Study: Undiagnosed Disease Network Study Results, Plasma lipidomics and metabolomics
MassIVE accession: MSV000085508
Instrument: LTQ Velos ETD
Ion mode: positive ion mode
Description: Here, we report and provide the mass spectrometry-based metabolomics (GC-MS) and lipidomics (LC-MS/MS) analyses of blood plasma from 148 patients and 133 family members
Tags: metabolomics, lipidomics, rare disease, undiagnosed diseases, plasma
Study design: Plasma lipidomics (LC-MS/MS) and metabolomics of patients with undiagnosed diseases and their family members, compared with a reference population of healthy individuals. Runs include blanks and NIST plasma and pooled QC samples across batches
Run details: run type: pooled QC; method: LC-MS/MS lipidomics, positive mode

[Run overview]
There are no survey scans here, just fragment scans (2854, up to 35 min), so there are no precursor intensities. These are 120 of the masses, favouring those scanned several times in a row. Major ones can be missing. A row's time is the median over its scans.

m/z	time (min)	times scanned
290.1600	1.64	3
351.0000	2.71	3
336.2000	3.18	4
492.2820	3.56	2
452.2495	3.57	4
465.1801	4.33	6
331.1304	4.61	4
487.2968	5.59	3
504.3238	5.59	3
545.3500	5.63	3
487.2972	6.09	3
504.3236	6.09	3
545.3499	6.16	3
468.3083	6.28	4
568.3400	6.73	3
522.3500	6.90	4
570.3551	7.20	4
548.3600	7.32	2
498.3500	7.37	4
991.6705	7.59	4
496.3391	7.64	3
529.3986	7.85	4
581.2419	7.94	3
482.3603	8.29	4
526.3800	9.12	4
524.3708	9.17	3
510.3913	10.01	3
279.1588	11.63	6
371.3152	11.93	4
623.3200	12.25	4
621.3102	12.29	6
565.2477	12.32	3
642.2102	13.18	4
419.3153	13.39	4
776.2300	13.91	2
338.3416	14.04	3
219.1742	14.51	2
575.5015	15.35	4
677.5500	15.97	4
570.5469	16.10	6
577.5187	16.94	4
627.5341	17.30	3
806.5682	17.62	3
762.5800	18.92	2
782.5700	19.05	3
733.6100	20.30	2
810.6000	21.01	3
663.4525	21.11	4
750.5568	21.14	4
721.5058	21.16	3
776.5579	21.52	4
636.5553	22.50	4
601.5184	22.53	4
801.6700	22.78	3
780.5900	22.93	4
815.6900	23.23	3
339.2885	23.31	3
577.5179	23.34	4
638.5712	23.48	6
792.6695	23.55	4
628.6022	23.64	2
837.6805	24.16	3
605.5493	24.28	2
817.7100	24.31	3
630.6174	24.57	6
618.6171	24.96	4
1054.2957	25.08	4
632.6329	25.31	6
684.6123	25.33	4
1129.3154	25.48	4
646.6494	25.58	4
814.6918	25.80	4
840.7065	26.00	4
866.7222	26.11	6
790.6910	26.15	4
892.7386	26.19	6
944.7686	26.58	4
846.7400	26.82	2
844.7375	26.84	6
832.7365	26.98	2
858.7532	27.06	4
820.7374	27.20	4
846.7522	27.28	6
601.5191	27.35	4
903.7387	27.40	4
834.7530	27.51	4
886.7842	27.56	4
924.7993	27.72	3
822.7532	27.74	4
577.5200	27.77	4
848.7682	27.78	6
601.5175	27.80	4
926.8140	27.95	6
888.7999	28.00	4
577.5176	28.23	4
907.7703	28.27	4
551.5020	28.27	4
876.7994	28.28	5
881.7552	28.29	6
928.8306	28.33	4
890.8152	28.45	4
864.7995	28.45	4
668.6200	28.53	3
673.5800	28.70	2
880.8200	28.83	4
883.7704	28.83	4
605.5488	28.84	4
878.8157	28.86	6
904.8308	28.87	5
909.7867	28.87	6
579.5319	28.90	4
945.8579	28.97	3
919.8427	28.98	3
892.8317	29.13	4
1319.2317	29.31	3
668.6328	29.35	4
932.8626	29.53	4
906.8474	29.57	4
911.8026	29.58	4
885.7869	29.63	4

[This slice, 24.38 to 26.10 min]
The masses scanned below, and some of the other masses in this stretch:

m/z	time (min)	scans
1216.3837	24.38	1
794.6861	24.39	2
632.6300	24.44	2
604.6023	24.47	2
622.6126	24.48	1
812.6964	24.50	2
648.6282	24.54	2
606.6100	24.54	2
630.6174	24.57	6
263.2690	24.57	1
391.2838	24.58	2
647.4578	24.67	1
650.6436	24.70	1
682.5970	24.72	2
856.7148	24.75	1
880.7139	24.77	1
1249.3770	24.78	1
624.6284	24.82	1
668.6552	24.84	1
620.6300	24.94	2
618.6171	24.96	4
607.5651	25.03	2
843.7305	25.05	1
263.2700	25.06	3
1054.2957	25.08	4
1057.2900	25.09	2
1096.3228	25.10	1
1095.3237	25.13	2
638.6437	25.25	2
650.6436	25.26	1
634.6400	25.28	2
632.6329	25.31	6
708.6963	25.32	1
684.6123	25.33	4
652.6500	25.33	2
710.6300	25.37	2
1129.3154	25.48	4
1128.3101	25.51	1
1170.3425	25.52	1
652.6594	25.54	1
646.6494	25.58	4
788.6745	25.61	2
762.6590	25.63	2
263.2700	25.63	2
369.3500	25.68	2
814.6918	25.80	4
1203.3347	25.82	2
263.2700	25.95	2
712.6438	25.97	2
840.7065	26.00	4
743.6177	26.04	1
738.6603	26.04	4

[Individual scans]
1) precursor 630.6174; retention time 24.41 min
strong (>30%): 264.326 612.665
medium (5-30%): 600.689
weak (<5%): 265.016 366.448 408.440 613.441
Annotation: Ion formula C42H80NO2+; adduct and structure open. A better scan would help confirm this. Much of the strong signal is not assigned to this ion.

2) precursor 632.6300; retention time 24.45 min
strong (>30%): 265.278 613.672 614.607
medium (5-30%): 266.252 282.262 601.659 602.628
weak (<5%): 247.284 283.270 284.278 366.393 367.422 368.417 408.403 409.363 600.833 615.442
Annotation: Reads as inorganic or metal-containing ion. A better scan would help confirm this.

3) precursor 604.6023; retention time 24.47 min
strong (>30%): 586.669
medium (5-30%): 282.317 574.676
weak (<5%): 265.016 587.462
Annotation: Tentative composition C40H78NO2+. A better scan would help confirm this. Much of the strong signal is not assigned to this ion.

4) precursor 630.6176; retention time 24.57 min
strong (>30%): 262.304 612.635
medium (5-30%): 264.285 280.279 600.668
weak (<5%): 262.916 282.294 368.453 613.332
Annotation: Ion formula C42H80NO2+; adduct and structure open. A better scan would help confirm this. Much of the strong signal is not assigned to this ion.

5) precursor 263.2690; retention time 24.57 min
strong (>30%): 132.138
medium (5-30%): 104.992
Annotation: Tentative composition C14H35N2O2+.

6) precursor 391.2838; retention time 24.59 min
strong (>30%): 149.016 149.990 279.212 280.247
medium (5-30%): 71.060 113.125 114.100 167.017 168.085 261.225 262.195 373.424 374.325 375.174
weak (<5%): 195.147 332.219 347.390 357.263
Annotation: Ion formula C24H39O4+; adduct and structure open. A better scan would help confirm this. Much of the strong signal is not assigned to this ion.

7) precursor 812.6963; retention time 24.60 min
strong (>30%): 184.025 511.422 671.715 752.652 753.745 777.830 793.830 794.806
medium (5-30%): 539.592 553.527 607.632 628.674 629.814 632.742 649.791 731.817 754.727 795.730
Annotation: Fragments: 628.674 C44H86N+, 184.025 C7H6NO5+. Tentative composition C48H94NO8+.

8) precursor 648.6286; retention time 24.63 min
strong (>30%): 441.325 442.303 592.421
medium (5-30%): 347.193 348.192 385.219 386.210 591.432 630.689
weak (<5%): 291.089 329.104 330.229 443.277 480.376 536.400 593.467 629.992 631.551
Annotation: Ion formula C42H82NO3+; adduct and structure open. A better scan would help confirm this.

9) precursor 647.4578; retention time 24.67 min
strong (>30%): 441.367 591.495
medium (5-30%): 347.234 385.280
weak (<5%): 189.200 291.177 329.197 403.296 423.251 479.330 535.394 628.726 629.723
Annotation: Tentative composition C42H64O3P+. A better scan would help confirm this.

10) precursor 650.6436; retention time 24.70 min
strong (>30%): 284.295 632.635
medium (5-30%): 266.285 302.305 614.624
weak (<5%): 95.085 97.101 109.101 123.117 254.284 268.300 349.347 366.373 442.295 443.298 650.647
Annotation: Fragment formulas: 632.635 C42H82NO2+, 284.295 C18H38NO+, 266.285 C18H36N+. Tentatively the lipid Cer 42:1;O2 (C42H83NO3, [M+H]+).

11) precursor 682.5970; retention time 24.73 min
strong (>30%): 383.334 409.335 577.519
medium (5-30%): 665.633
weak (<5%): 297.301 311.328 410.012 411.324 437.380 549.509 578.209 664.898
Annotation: Ion formula C41H80NO6+; adduct and structure open. A better scan would help confirm this.

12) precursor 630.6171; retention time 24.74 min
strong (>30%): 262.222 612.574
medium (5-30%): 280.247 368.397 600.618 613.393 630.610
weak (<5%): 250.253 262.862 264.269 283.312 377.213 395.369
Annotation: Ion formula C42H80NO2+; adduct and structure open. A better scan would help confirm this. Much of the strong signal is not assigned to this ion.

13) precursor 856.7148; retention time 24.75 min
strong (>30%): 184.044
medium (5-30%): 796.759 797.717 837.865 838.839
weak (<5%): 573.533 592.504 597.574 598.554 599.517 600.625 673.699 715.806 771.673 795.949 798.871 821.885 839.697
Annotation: Ion formula C50H99NO7P+; adduct and structure open. A better scan would help confirm this.

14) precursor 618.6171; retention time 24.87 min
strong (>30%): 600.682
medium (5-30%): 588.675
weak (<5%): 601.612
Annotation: Tentative composition C41H80NO2+. A better scan would help confirm this. Much of the strong signal is not assigned to this ion.

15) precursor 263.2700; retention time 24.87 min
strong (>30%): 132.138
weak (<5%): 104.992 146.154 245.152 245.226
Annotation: Tentative composition C14H35N2O2+.

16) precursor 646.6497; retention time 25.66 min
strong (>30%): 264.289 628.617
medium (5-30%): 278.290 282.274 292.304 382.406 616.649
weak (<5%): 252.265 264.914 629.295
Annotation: Ion C43H84NO2+, likely [M+H-H2O]+ of C43H85NO3; structure open. Class: Sphingolipids. A better scan would help confirm this.

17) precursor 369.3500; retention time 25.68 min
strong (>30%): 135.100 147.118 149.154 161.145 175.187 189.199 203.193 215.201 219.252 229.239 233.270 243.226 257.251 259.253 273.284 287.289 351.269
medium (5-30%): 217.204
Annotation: Ion formula C27H45+; adduct and structure open. A better scan would help confirm this. Much of the strong signal is not assigned to this ion.

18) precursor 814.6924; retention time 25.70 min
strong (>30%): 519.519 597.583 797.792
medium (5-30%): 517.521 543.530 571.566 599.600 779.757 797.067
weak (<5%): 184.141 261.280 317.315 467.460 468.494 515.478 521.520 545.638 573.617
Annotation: Ion formula C51H92NO6+; adduct and structure open. A better scan would help confirm this. Much of the strong signal is not assigned to this ion.

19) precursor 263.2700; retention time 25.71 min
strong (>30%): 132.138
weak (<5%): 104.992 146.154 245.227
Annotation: Tentative composition C14H35N2O2+.

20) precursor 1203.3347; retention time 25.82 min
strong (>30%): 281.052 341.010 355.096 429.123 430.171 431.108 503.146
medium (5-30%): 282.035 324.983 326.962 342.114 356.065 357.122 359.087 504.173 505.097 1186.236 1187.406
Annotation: Reads as siloxane background ion. A better scan would help confirm this.

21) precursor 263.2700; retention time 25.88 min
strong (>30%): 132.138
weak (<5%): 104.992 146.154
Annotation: Tentative composition C14H35N2O2+.

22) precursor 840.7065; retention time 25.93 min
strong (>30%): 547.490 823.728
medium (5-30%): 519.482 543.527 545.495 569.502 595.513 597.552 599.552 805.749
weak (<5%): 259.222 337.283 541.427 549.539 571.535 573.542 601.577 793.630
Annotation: Tentative composition C53H94NO6+.

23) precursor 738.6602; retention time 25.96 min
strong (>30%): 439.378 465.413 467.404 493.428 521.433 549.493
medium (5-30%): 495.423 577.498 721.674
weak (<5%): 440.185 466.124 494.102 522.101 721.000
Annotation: Ion formula C45H88NO6+; adduct and structure open.

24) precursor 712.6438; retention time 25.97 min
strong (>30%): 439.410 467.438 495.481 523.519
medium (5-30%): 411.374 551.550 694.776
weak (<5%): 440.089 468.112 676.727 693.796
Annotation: Ion formula C43H86NO6+; adduct and structure open. A better scan would help confirm this. Much of the strong signal is not assigned to this ion.

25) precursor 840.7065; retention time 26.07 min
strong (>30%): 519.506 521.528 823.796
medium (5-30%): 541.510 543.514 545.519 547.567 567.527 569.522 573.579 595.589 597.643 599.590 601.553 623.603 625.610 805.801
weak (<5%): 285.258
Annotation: Tentative composition C53H94NO6+.

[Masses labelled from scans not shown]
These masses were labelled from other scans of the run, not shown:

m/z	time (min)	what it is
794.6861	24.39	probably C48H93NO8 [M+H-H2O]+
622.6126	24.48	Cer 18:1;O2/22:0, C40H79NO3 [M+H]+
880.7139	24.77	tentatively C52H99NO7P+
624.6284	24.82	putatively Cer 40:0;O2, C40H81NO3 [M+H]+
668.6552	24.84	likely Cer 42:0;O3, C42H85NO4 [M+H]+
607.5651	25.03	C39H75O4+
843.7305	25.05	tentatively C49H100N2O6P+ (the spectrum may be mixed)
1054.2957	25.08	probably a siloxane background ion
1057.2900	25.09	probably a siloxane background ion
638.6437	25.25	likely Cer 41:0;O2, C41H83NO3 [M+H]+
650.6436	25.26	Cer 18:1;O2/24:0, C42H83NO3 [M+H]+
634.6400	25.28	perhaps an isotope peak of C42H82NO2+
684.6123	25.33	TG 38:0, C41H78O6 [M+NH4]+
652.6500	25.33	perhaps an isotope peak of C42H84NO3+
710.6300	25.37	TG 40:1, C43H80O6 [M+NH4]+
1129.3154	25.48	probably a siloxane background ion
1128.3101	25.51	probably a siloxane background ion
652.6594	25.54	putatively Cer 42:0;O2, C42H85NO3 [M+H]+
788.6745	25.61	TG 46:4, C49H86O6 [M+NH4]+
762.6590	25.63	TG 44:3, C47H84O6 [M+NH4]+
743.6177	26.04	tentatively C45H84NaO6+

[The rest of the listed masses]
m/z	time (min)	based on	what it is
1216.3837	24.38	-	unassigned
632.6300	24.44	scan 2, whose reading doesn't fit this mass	unassigned
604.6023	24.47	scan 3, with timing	probably [M+H-H2O]+ of the molecule that gives 622.6126 (Cer 18:1;O2/22:0)
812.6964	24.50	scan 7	tentatively C48H94NO8+
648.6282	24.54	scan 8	probably C42H82NO3+
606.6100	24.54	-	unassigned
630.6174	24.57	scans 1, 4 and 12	probably C42H80NO2+ (the spectrum may be mixed)
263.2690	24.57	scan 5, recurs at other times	tentatively C14H35N2O2+ (perhaps background, or a peak's tail)
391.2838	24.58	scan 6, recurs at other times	probably C24H39O4+ (the spectrum may be mixed) (perhaps background, or a peak's tail)
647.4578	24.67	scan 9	tentatively C42H64O3P+
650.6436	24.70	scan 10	tentatively Cer 42:1;O2, C42H83NO3 [M+H]+
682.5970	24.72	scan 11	probably C41H80NO6+
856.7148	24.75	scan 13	probably C50H99NO7P+
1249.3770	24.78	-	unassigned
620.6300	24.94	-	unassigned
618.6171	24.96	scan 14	tentatively C41H80NO2+ (the spectrum may be mixed)
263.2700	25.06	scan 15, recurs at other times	tentatively C14H35N2O2+ (perhaps background, or a peak's tail)
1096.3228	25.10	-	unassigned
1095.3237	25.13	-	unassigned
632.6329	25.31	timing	probably [M+H-H2O]+ of the molecule that gives 650.6436 (Cer 18:1;O2/24:0)
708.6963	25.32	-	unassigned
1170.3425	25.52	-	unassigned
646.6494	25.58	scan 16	probably C43H85NO3 [M+H-H2O]+
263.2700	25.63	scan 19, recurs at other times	tentatively C14H35N2O2+ (perhaps background, or a peak's tail)
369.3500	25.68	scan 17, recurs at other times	probably C27H45+ (the spectrum may be mixed) (perhaps background, or a peak's tail)
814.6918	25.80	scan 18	probably C51H92NO6+ (the spectrum may be mixed)
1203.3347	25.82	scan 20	probably a siloxane background ion
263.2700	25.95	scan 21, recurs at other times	tentatively C14H35N2O2+ (perhaps background, or a peak's tail)
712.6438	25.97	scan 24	probably C43H86NO6+ (the spectrum may be mixed)
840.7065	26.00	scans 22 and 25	tentatively C53H94NO6+
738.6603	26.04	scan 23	probably C45H88NO6+

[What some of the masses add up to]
- At 24.48 min, 2 masses probably come from one molecule, Cer 18:1;O2/22:0 (C40H79NO3): 622.6126 [M+H]+ and 604.6023 [M+H-H2O]+.
- At 25.26 min, 2 masses probably come from one molecule, Cer 18:1;O2/24:0 (C42H83NO3): 650.6436 [M+H]+ and 632.6329 [M+H-H2O]+.